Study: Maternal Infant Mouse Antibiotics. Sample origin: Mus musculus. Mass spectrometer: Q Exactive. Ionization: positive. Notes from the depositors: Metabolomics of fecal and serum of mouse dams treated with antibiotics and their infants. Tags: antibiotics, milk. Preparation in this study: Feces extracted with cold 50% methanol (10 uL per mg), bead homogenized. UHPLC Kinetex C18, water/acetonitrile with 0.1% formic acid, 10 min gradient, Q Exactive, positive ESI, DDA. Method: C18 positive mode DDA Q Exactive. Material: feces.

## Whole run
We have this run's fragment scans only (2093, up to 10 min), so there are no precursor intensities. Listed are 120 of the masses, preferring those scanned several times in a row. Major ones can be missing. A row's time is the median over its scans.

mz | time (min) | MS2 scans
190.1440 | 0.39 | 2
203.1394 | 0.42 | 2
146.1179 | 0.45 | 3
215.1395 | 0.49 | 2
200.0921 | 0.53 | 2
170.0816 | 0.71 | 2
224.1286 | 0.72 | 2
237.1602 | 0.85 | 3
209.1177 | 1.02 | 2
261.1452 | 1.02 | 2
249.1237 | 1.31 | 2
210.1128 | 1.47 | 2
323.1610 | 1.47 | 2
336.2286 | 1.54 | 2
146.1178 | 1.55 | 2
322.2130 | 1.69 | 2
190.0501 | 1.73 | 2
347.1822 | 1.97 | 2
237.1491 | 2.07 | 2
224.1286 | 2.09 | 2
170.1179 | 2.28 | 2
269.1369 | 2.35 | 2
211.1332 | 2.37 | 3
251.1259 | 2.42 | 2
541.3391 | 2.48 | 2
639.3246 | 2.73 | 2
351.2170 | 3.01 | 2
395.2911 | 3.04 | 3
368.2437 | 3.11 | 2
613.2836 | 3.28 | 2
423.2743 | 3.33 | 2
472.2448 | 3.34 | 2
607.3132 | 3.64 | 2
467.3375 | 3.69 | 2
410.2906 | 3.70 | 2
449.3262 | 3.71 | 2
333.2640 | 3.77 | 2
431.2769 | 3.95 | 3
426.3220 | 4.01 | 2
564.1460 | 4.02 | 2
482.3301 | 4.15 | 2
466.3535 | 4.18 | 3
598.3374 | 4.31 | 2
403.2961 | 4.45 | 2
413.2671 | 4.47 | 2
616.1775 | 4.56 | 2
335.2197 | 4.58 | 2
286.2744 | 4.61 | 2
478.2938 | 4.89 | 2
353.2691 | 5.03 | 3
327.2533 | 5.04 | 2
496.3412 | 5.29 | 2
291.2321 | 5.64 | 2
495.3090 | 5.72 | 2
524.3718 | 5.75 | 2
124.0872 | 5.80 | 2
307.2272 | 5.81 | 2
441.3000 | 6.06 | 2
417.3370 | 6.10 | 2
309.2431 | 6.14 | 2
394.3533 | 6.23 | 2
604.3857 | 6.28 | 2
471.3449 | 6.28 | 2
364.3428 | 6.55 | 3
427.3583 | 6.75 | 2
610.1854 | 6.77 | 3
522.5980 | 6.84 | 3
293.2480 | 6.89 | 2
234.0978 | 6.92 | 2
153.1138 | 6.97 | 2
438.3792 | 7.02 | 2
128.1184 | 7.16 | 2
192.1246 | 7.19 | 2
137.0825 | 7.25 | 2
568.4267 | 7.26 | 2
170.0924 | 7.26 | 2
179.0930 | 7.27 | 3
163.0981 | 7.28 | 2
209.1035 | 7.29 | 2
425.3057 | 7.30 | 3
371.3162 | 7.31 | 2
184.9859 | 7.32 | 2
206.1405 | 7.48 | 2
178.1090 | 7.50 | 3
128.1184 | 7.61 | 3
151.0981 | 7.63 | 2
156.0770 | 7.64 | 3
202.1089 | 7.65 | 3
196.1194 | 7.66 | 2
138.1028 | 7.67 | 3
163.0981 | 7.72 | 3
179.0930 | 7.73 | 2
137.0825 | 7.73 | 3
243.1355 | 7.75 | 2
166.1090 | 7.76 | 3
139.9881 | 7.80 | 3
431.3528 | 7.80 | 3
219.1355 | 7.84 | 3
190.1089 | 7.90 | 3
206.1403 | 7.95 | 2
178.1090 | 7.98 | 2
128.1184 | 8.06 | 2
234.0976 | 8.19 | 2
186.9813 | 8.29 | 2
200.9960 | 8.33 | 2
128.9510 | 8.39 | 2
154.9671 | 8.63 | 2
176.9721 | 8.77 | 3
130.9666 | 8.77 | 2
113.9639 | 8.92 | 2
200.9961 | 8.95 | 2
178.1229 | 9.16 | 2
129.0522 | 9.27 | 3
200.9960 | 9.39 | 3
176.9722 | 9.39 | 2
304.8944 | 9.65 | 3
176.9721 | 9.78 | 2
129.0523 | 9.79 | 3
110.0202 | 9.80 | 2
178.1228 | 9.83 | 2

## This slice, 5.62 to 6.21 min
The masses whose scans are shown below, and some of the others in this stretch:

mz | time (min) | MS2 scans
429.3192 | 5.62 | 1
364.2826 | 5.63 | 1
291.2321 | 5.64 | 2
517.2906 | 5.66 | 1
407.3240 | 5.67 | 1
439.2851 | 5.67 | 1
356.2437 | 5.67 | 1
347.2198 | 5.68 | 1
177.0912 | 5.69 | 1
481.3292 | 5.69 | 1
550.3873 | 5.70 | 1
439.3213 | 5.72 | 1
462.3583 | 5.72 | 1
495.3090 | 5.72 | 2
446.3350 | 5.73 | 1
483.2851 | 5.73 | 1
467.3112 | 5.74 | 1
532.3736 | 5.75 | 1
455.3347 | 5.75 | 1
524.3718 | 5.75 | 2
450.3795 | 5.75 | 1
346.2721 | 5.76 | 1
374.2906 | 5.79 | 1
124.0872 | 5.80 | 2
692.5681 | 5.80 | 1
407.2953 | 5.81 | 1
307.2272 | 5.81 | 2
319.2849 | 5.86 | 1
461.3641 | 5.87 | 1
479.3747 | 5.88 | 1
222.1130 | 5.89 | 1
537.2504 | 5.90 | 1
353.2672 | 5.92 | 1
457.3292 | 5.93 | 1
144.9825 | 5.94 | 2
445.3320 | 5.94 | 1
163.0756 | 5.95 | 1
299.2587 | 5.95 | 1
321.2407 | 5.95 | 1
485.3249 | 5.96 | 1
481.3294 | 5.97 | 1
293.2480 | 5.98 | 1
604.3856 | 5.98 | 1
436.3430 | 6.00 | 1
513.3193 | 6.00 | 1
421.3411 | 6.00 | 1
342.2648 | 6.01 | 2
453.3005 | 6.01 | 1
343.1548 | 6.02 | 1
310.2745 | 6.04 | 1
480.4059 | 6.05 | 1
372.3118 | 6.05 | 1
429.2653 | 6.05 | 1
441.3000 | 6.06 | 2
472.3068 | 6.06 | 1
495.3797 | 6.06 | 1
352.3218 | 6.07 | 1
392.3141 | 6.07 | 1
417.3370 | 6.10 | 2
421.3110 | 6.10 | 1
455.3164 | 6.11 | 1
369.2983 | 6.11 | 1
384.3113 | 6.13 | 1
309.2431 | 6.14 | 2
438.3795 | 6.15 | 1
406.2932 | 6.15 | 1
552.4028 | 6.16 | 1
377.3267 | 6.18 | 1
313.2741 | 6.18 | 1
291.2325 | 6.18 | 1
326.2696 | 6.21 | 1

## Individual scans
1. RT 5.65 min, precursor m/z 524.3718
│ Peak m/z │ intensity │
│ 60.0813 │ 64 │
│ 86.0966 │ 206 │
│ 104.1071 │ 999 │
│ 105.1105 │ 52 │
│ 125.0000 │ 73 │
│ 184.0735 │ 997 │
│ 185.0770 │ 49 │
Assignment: Level 3: LPC 18:0 | C26H54NO7P | [M+H]+. Branching and the place of the chain on the backbone are not determined.
Peak formulas, by exact mass: m/z 184.0735 C5H15NO4P+; m/z 125.0000 C2H6O4P+; m/z 104.1071 C5H14NO+; m/z 86.0966 C5H12N+; m/z 60.0813 C3H10N+

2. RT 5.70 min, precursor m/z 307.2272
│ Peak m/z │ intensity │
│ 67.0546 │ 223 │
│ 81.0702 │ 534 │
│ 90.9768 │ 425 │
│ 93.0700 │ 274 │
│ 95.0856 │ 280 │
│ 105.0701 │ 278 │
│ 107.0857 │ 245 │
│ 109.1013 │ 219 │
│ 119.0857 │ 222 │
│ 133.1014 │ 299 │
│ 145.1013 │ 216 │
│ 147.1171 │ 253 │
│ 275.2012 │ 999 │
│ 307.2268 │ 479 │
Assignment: Composition C19H31O3+; not identified further.
Structure candidates for C19H30O3 [M+H]+, most likely first: CCC=CCC1C(=O)C=CC1CCCCCCCC(=O)OC 10%; not listed 90%
Peak formulas, by exact mass: m/z 307.2268 C19H31O3+ precursor; m/z 275.2012 C18H27O2+ (loss of CH4O); m/z 147.1171 C11H15+; m/z 145.1013 C11H13+; m/z 133.1014 C10H13+; m/z 119.0857 C9H11+; m/z 109.1013 C8H13+; m/z 107.0857 C8H11+; m/z 105.0701 C8H9+; m/z 95.0856 C7H11+; m/z 93.0700 C7H9+; m/z 81.0702 C6H9+; m/z 67.0546 C5H7+

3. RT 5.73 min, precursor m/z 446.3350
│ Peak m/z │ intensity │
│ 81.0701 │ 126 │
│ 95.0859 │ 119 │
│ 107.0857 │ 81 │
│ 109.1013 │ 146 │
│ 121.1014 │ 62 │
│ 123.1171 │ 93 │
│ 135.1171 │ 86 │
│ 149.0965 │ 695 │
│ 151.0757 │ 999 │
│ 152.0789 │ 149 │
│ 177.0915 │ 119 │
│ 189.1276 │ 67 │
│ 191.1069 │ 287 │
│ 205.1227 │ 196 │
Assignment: Ion C28H45O4+, likely [M+H]+ of C28H44O4; structure open. What was isolated is the M+1 isotope of that ion.

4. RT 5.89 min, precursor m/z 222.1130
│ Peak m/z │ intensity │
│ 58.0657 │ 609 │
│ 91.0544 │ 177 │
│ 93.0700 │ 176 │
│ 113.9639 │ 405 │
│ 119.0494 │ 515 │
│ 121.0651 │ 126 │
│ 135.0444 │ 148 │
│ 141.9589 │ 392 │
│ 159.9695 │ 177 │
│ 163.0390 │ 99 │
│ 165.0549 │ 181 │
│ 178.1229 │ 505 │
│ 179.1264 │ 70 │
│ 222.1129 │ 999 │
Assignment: Composition C12H16NO3+; not identified further.
Peak formulas, by exact mass: m/z 222.1129 C12H16NO3+ precursor; m/z 178.1229 C11H16NO+ (loss of CO2); m/z 165.0549 C9H9O3+ (loss of C3H7N); m/z 163.0390 C9H7O3+ (loss of C3H9N); m/z 135.0444 C8H7O2+ (loss of C4H9NO); m/z 121.0651 C8H9O+; m/z 119.0494 C8H7O+; m/z 93.0700 C7H9+; m/z 91.0544 C7H7+; m/z 58.0657 C3H8N+

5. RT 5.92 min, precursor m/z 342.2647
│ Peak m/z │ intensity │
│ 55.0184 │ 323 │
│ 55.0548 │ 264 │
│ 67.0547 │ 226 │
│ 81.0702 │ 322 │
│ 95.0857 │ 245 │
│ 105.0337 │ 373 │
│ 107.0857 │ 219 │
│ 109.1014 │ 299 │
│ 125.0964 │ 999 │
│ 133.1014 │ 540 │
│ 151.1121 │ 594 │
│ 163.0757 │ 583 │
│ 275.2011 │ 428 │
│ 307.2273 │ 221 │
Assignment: Tentatively the lipid FA 18:3;O2 methyl ester (C19H32O4, [M+NH4]+).
Peak formulas, by exact mass: m/z 307.2273 C19H31O3+ (loss of H2O + NH3); m/z 275.2011 C18H27O2+; m/z 163.0757 C10H11O2+; m/z 151.1121 C10H15O+; m/z 133.1014 C10H13+; m/z 125.0964 C8H13O+; m/z 109.1014 C8H13+; m/z 107.0857 C8H11+; m/z 105.0337 C7H5O+; m/z 95.0857 C7H11+; m/z 81.0702 C6H9+; m/z 67.0547 C5H7+; m/z 55.0548 C4H7+; m/z 55.0184 C3H3O+

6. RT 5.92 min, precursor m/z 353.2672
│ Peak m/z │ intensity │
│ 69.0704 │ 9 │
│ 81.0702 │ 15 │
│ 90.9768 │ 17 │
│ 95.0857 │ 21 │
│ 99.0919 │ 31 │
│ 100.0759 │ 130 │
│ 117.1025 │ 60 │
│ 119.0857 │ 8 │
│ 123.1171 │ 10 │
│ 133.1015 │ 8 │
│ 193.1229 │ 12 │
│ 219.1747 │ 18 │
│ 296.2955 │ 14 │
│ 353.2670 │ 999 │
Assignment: Low-mass fragments fit 133.1015 C10H13+, 123.1171 C9H15+, 119.0857 C9H11+, 117.1025 C5H13N2O+, 100.0759 C5H10NO+, 99.0919 C5H11N2+, 95.0857 C7H11+, 81.0702 C6H9+, 69.0704 C5H9+.

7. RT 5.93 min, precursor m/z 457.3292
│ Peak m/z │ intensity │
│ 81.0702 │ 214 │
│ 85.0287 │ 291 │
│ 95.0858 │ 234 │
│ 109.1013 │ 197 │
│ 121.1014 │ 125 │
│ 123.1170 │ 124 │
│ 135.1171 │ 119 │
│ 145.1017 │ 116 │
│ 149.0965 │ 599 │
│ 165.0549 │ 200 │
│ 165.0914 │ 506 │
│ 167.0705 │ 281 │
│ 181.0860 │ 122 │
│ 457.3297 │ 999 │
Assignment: Ion C27H46NaO4+, likely [M+Na]+ of C27H46O4; structure open. Another ion of the same compound would help confirm this.
Peak formulas, by exact mass: m/z 457.3297 C27H46NaO4+ precursor; m/z 181.0860 C10H13O3+; m/z 167.0705 C9H11O3+; m/z 165.0914 C10H13O2+; m/z 165.0549 C9H9O3+; m/z 149.0965 C10H13O+; m/z 145.1017 C11H13+; m/z 135.1171 C10H15+; m/z 123.1170 C9H15+; m/z 109.1013 C8H13+; m/z 95.0858 C7H11+; m/z 85.0287 C4H5O2+; m/z 81.0702 C6H9+

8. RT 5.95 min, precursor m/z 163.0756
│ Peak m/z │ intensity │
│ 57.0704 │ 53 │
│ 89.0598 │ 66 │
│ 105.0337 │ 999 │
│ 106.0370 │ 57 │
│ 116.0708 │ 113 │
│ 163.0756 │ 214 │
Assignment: Composition C10H11O2+; not identified further. Possibly formed in the source.
Peak formulas, by exact mass: m/z 163.0756 C10H11O2+ precursor; m/z 105.0337 C7H5O+ (loss of C3H6O)

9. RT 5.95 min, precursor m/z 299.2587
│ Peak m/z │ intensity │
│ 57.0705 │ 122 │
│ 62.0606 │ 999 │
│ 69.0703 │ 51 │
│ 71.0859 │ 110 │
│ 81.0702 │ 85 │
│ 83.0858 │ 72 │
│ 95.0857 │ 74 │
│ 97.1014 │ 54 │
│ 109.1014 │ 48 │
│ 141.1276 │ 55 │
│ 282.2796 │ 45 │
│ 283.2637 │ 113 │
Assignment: Composition C18H35O3+; not identified further. A better scan would help confirm this. Some main peaks are unassigned, so the spectrum may be mixed.

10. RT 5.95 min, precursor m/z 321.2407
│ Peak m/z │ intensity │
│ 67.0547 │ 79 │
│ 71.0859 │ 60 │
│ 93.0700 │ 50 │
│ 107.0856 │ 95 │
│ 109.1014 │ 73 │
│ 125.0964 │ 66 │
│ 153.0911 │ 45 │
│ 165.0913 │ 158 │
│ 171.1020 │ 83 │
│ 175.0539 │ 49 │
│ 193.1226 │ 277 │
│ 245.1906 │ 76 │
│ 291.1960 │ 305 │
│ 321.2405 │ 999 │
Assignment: Tentative composition C18H34NaO3+.

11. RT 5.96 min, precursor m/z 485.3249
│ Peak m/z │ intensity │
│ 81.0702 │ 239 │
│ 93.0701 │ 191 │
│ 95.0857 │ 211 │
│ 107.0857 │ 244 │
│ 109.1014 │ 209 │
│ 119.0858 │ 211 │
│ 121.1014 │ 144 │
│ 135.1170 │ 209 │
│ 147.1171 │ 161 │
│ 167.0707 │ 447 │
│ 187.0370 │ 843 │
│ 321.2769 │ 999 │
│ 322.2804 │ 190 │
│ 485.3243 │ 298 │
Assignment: Tentative composition C28H46NaO5+. Another ion of the same compound would help confirm this.
Peak formulas, by exact mass: m/z 485.3243 C28H46NaO5+ precursor; m/z 321.2769 C19H38NaO2+; m/z 187.0370 C9H8NaO3+; m/z 167.0707 C9H11O3+; m/z 147.1171 C11H15+; m/z 135.1170 C10H15+; m/z 119.0858 C9H11+; m/z 109.1014 C8H13+; m/z 107.0857 C8H11+; m/z 95.0857 C7H11+; m/z 93.0701 C7H9+; m/z 81.0702 C6H9+

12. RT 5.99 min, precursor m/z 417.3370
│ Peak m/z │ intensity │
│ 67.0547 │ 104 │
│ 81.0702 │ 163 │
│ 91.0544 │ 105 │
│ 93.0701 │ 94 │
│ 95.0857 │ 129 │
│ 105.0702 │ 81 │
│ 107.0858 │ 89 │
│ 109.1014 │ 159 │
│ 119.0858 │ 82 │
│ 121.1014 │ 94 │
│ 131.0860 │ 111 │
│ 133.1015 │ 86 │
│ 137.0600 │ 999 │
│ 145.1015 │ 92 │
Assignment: Composition C27H45O3+; not identified further.
Peak formulas, by exact mass: m/z 145.1015 C11H13+; m/z 137.0600 C8H9O2+; m/z 133.1015 C10H13+; m/z 131.0860 C10H11+; m/z 119.0858 C9H11+; m/z 109.1014 C8H13+; m/z 107.0858 C8H11+; m/z 105.0702 C8H9+; m/z 95.0857 C7H11+; m/z 93.0701 C7H9+; m/z 91.0544 C7H7+; m/z 81.0702 C6H9+; m/z 67.0547 C5H7+

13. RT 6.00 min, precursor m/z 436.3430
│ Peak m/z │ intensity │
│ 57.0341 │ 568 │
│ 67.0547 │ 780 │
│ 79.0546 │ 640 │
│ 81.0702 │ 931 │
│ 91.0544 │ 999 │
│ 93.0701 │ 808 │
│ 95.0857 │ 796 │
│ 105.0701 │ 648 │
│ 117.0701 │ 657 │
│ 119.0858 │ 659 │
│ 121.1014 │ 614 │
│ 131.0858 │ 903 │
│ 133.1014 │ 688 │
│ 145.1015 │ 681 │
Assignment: Tentatively the lipid MG 23:5 (C26H42O4, [M+NH4]+).
Peak formulas, by exact mass: m/z 145.1015 C11H13+; m/z 133.1014 C10H13+; m/z 131.0858 C10H11+; m/z 119.0858 C9H11+; m/z 117.0701 C9H9+; m/z 105.0701 C8H9+; m/z 95.0857 C7H11+; m/z 93.0701 C7H9+; m/z 91.0544 C7H7+; m/z 81.0702 C6H9+; m/z 79.0546 C6H7+; m/z 67.0547 C5H7+; m/z 57.0341 C3H5O+

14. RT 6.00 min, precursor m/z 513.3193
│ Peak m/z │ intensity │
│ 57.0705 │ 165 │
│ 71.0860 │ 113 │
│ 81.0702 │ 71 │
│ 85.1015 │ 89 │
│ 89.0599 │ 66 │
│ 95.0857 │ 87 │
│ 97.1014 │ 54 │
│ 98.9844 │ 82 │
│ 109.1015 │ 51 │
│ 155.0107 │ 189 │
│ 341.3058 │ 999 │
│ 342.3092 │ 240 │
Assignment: Probably LPG 18:0, C24H49O9P, as [M+H]+.
Peak formulas, by exact mass: m/z 341.3058 C21H41O3+; m/z 155.0107 C3H8O5P+; m/z 109.1015 C8H13+; m/z 98.9844 H4O4P+; m/z 97.1014 C7H13+; m/z 95.0857 C7H11+; m/z 89.0599 C4H9O2+; m/z 85.1015 C6H13+; m/z 81.0702 C6H9+; m/z 71.0860 C5H11+; m/z 57.0705 C4H9+

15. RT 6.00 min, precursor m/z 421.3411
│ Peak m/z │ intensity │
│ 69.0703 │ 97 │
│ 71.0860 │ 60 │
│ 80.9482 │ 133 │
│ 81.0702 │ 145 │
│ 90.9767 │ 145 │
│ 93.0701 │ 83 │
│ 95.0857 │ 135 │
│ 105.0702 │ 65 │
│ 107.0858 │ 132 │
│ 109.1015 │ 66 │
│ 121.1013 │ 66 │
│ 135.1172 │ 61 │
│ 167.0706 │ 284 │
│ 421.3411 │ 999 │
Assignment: Ion C23H46N2NaO3+, likely [M+Na]+ of C23H46N2O3; structure open. Class: Carboxylic acids and derivatives. Another ion of the same compound would help confirm this.
Peak formulas, by exact mass: m/z 421.3411 C23H46N2NaO3+ precursor; m/z 167.0706 C9H11O3+; m/z 135.1172 C10H15+; m/z 109.1015 C8H13+; m/z 107.0858 C8H11+; m/z 105.0702 C8H9+; m/z 95.0857 C7H11+; m/z 93.0701 C7H9+; m/z 81.0702 C6H9+; m/z 71.0860 C5H11+; m/z 69.0703 C5H9+

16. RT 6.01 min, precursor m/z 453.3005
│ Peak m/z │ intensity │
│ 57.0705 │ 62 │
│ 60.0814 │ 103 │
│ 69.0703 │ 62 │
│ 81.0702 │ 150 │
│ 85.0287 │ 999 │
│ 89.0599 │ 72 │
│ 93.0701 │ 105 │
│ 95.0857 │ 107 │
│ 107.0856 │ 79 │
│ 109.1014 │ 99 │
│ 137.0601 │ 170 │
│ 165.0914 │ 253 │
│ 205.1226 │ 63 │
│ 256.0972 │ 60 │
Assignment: Tentative composition C29H41O4+.
Structure candidates for C29H40O4 [M+H]+, most likely first: dihydrocelastrol, Cc1c(O)c(O)cc2c1CC=C1C2(C)CCC2(C)C3CC(C)(C(=O)O)CCC3(C)CCC12C 48%; not listed 52%
Peak formulas, by exact mass: m/z 205.1226 C13H17O2+; m/z 165.0914 C10H13O2+; m/z 137.0601 C8H9O2+; m/z 109.1014 C8H13+; m/z 107.0856 C8H11+; m/z 95.0857 C7H11+; m/z 93.0701 C7H9+; m/z 85.0287 C4H5O2+; m/z 81.0702 C6H9+; m/z 69.0703 C5H9+; m/z 57.0705 C4H9+

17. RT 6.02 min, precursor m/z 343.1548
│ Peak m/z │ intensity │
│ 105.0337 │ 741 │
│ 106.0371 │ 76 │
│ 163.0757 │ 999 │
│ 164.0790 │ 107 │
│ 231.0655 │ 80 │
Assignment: Tentatively Di(propylene glycol) dibenzoate, CC(COCC(C)OC(=O)c1ccccc1)OC(=O)c1ccccc1 (C20H22O5, [M+H]+). Class: Benzene and substituted derivatives.
Structure candidates for C20H22O5 [M+H]+, most likely first: Di(propylene glycol) dibenzoate, CC(COCC(C)OC(=O)c1ccccc1)OC(=O)c1ccccc1 59%; 2-(2-benzoyloxypropoxy)propyl benzoate, CC(COC(=O)c1ccccc1)OCC(C)OC(=O)c1ccccc1 11%; 3-(3-benzoyloxypropoxy)propyl benzoate, O=C(OCCCOCCCOC(=O)c1ccccc1)c1ccccc1 10%; 2-(1-benzoyloxypropan-2-yloxy)propyl benzoate, CC(COC(=O)c1ccccc1)OC(C)COC(=O)c1ccccc1 9%; not listed 11%
Peak formulas, by exact mass: m/z 231.0655 C13H11O4+; m/z 163.0757 C10H11O2+; m/z 105.0337 C7H5O+

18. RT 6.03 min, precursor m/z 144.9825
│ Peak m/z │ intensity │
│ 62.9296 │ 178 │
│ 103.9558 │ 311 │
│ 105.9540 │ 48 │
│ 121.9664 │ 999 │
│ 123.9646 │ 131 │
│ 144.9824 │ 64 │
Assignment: Reads as inorganic or metal-containing ion.

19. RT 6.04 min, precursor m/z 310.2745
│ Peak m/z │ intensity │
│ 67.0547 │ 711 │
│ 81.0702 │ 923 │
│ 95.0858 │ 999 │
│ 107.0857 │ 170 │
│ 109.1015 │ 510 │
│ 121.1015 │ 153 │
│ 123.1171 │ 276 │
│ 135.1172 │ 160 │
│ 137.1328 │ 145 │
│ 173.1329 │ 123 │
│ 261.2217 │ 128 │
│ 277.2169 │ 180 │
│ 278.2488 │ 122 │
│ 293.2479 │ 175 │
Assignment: Tentatively the lipid FA 18:3 methyl ester (C19H32O2, [M+NH4]+).
Peak formulas, by exact mass: m/z 293.2479 C19H33O2+ (loss of NH3); m/z 278.2488 C18H32NO+ (loss of CH4O); m/z 261.2217 C18H29O+; m/z 137.1328 C10H17+; m/z 135.1172 C10H15+; m/z 123.1171 C9H15+; m/z 109.1015 C8H13+; m/z 107.0857 C8H11+; m/z 95.0858 C7H11+; m/z 81.0702 C6H9+; m/z 67.0547 C5H7+

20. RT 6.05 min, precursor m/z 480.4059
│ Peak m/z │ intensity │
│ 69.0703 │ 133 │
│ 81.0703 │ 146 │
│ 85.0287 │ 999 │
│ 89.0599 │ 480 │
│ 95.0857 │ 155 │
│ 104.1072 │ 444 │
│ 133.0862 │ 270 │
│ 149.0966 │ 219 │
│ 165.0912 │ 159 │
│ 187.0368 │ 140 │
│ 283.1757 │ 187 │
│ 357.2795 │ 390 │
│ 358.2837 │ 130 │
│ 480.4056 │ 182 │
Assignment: Composition C29H54NO4+; not identified further. Class: Fatty Acyls. A better scan would help confirm this.
Peak formulas, by exact mass: m/z 480.4056 C29H54NO4+ precursor; m/z 165.0912 C10H13O2+; m/z 149.0966 C10H13O+; m/z 104.1072 C5H14NO+; m/z 95.0857 C7H11+; m/z 85.0287 C4H5O2+; m/z 81.0703 C6H9+; m/z 69.0703 C5H9+

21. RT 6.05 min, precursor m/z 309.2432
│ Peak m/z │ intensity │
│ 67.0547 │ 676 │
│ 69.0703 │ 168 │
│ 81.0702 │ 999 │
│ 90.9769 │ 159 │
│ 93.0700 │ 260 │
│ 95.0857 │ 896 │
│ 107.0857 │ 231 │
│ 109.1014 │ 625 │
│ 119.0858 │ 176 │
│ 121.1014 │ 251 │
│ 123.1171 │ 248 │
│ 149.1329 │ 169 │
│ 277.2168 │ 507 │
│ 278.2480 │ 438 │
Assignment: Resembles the [M+H-H2O]+ spectrum of FA 18:2;O methyl ester (m/z 293.2475); the precursor differs by +O. Ion formula C19H33O3+. Reads as an extra oxygen (hydroxylated or oxidized form). The scaffold is a hypothesis.
Peak formulas, by exact mass: m/z 277.2168 C18H29O2+ (loss of CH4O); m/z 149.1329 C11H17+; m/z 123.1171 C9H15+; m/z 119.0858 C9H11+; m/z 109.1014 C8H13+; m/z 107.0857 C8H11+; m/z 95.0857 C7H11+; m/z 93.0700 C7H9+; m/z 81.0702 C6H9+; m/z 69.0703 C5H9+; m/z 67.0547 C5H7+

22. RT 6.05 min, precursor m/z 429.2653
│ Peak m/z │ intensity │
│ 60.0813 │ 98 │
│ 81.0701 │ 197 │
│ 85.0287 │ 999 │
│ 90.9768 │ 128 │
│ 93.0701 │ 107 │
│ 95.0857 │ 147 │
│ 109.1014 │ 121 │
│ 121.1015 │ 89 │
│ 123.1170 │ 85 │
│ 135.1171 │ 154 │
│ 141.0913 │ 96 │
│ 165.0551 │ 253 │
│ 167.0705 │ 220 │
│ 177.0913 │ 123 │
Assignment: Candidate ion formulas, none certain: C26H37O5+, score 0.21. Low-mass fragments fit 167.0705 C9H11O3+, 141.0913 C8H13O2+, 135.1171 C10H15+, 123.1170 C9H15+, 109.1014 C8H13+, 95.0857 C7H11+, 93.0701 C7H9+, 85.0287 C4H5O2+, 81.0701 C6H9+, 60.0813 C3H10N+. Often a marker: 85.0287 (the acylcarnitine marker); isomers are possible.

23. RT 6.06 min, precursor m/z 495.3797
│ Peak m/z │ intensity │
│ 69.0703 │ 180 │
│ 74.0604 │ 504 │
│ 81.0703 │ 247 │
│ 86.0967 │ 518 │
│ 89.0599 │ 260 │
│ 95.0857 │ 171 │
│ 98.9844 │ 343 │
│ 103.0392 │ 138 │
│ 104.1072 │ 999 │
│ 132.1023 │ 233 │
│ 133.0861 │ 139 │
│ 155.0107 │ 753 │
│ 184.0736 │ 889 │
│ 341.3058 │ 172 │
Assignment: Low-mass fragments fit 133.0861 C6H13O3+, 132.1023 C6H14NO2+, 104.1072 C5H14NO+, 103.0392 C4H7O3+, 95.0857 C7H11+, 89.0599 C4H9O2+, 86.0967 C5H12N+, 81.0703 C6H9+, 74.0604 C3H8NO+, 69.0703 C5H9+. Often a marker: 104.1072 (choline), 89.0599 (polyethylene glycol unit); isomers are possible.

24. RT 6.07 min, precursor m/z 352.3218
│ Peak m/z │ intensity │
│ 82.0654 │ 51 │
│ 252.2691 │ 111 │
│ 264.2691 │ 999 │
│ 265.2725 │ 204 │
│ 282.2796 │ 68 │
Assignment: Tentatively the lipid Cer 22:1;O2 (C22H43NO3, [M+H-H2O]+).
Peak formulas, by exact mass: m/z 282.2796 C18H36NO+ (loss of C4H6O); m/z 264.2691 C18H34N+ (loss of C4H8O2); m/z 252.2691 C17H34N+; m/z 82.0654 C5H8N+

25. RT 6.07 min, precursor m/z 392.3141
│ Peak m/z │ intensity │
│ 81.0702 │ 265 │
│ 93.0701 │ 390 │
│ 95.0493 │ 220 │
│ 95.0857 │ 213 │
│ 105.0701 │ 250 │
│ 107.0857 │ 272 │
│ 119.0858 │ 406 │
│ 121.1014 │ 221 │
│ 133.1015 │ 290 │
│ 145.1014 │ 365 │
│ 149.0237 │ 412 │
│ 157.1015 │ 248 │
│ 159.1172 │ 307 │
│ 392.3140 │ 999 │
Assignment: Composition C22H43NNaO3+; not identified further. Another ion of the same compound would help confirm this.
Peak formulas, by exact mass: m/z 392.3140 C22H43NNaO3+ precursor; m/z 159.1172 C12H15+; m/z 157.1015 C12H13+; m/z 145.1014 C11H13+; m/z 133.1015 C10H13+; m/z 119.0858 C9H11+; m/z 107.0857 C8H11+; m/z 105.0701 C8H9+; m/z 95.0857 C7H11+; m/z 95.0493 C6H7O+; m/z 93.0701 C7H9+; m/z 81.0702 C6H9+

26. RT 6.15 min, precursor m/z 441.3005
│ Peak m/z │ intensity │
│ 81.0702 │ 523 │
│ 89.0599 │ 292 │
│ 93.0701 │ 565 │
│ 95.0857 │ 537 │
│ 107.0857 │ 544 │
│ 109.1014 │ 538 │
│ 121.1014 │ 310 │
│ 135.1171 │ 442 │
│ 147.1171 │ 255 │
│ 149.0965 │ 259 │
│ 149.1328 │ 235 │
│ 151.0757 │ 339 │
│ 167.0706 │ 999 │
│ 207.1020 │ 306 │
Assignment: Appears at about the same time as scan 13, and the two masses fit one molecule, C26H42O4, as [M+NH4]+ there and [M+Na]+ here. From this scan alone: Composition C28H41O4+; not identified further. Class: Prenol lipids.
Peak formulas, by exact mass: m/z 207.1020 C12H15O3+; m/z 167.0706 C9H11O3+; m/z 151.0757 C9H11O2+; m/z 149.1328 C11H17+; m/z 149.0965 C10H13O+; m/z 147.1171 C11H15+; m/z 135.1171 C10H15+; m/z 109.1014 C8H13+; m/z 107.0857 C8H11+; m/z 95.0857 C7H11+; m/z 93.0701 C7H9+; m/z 81.0702 C6H9+

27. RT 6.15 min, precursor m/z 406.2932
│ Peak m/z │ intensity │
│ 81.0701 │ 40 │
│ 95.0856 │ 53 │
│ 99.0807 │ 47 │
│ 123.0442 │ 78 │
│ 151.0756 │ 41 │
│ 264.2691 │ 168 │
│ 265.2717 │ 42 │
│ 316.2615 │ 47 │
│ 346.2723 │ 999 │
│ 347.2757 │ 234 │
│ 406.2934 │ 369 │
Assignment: Tentative composition C22H41NNaO4+. Another ion of the same compound would help confirm this.
Peak formulas, by exact mass: m/z 406.2934 C22H41NNaO4+ precursor; m/z 346.2723 C20H37NNaO2+ (loss of C2H4O2); m/z 316.2615 C19H35NNaO+ (loss of C3H6O3); m/z 264.2691 C18H34N+; m/z 151.0756 C9H11O2+; m/z 123.0442 C7H7O2+; m/z 99.0807 C6H11O+; m/z 95.0856 C7H11+; m/z 81.0701 C6H9+

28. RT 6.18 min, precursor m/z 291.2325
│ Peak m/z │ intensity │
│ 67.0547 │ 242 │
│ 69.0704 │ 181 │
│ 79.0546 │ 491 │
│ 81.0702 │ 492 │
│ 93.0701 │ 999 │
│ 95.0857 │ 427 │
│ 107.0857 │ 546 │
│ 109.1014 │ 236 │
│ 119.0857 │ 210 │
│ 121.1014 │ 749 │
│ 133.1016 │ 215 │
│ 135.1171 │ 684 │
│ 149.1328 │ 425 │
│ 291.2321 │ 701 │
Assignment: Composition C19H31O2+; not identified further. Class: Fatty Acyls.
Peak formulas, by exact mass: m/z 291.2321 C19H31O2+ precursor; m/z 149.1328 C11H17+; m/z 135.1171 C10H15+; m/z 133.1016 C10H13+; m/z 119.0857 C9H11+; m/z 109.1014 C8H13+; m/z 107.0857 C8H11+; m/z 95.0857 C7H11+; m/z 93.0701 C7H9+; m/z 81.0702 C6H9+; m/z 79.0546 C6H7+; m/z 69.0704 C5H9+; m/z 67.0547 C5H7+

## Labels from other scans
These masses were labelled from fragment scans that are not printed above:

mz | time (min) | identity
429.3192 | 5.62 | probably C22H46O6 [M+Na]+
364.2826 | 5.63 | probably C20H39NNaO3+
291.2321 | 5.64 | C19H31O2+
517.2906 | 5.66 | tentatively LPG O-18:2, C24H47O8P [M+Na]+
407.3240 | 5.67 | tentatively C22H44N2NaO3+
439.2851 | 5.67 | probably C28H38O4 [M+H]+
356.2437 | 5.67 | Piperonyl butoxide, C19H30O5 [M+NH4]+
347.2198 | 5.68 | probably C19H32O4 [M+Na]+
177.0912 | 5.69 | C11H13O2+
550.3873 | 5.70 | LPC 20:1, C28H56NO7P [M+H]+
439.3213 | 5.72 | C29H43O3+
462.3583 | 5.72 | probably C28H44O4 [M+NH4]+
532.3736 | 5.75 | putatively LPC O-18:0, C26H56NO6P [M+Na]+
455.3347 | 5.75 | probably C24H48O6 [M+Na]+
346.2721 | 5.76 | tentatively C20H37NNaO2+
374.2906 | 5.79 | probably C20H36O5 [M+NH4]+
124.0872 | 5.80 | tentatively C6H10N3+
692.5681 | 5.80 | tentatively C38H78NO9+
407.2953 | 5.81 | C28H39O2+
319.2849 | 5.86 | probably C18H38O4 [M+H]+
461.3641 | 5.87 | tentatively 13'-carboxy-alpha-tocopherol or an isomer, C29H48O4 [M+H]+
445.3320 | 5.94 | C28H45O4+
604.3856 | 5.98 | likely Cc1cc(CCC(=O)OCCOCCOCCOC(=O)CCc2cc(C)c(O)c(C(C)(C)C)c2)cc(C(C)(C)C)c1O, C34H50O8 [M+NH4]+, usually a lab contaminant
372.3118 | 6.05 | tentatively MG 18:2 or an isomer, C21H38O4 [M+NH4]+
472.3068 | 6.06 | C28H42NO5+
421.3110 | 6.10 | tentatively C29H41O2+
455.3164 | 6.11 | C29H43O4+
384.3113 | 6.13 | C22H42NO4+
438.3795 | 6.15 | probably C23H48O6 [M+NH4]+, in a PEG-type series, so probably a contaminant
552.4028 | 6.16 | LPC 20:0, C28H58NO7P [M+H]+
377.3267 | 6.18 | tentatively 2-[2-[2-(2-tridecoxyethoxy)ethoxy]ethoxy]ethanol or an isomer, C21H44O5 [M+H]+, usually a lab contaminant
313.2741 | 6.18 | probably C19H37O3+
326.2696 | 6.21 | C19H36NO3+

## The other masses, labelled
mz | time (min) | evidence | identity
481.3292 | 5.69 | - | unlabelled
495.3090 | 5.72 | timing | probably [M+H]+ of the molecule that gives 517.2906 (tentatively LPG O-18:2)
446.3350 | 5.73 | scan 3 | perhaps an isotope peak of C28H45O4+
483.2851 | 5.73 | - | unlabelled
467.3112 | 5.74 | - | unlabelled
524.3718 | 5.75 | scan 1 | LPC 18:0, C26H54NO7P [M+H]+
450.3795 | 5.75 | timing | probably [M+NH4]+ of the molecule that gives 455.3347 (C24H48O6)
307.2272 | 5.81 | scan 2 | C19H31O3+
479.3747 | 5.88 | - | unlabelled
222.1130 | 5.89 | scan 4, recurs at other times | C12H16NO3+ (perhaps background, or a peak's tail)
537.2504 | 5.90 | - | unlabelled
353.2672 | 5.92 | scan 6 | unlabelled
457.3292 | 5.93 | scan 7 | probably C27H46O4 [M+Na]+
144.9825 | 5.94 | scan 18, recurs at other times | probably an inorganic or metal-containing ion (perhaps background, or a peak's tail)
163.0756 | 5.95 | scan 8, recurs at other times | C10H11O2+ (perhaps background, or a peak's tail)
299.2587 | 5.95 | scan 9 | probably C18H35O3+ (the spectrum may be mixed)
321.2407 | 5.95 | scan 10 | tentatively C18H34NaO3+
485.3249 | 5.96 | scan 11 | tentatively C28H46NaO5+
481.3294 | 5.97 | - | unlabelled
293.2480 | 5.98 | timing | probably [M+H]+ of the molecule that gives 310.2745 (tentatively FA 18:3 methyl ester)
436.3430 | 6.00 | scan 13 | tentatively MG 23:5, C26H42O4 [M+NH4]+
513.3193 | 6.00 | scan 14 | likely LPG 18:0, C24H49O9P [M+H]+
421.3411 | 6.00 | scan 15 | probably C23H46N2O3 [M+Na]+
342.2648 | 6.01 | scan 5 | tentatively FA 18:3;O2 methyl ester, C19H32O4 [M+NH4]+
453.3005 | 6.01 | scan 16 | tentatively C29H41O4+
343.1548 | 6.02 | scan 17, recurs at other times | tentatively Di(propylene glycol) dibenzoate, C20H22O5 [M+H]+, usually a lab contaminant (perhaps background, or a peak's tail)
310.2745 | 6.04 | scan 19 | tentatively FA 18:3 methyl ester, C19H32O2 [M+NH4]+
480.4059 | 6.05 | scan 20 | probably C29H54NO4+
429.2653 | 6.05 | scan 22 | unlabelled
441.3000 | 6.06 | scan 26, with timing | C28H41O4+, though it may just be [M+Na]+ of the molecule that gives 436.3430 (tentatively MG 23:5)
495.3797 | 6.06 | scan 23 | unlabelled
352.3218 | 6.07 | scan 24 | tentatively Cer 22:1;O2, C22H43NO3 [M+H-H2O]+
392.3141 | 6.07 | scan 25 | probably C22H43NNaO3+
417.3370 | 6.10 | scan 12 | C27H45O3+
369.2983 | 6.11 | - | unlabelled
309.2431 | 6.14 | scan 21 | C19H33O3+
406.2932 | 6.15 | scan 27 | tentatively C22H41NNaO4+
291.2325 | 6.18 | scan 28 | C19H31O2+

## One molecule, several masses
- At 5.66 min, 2 masses probably come from one molecule, tentatively LPG O-18:2 (C24H47O8P): 517.2906 [M+Na]+ and 495.3090 [M+H]+.
- At 5.75 min, 2 masses probably come from one molecule, C24H48O6: 455.3347 [M+Na]+ and 450.3795 [M+NH4]+.
- At 6.04 min, 2 masses probably come from one molecule, tentatively FA 18:3 methyl ester (C19H32O2): 310.2745 [M+NH4]+ and 293.2480 [M+H]+.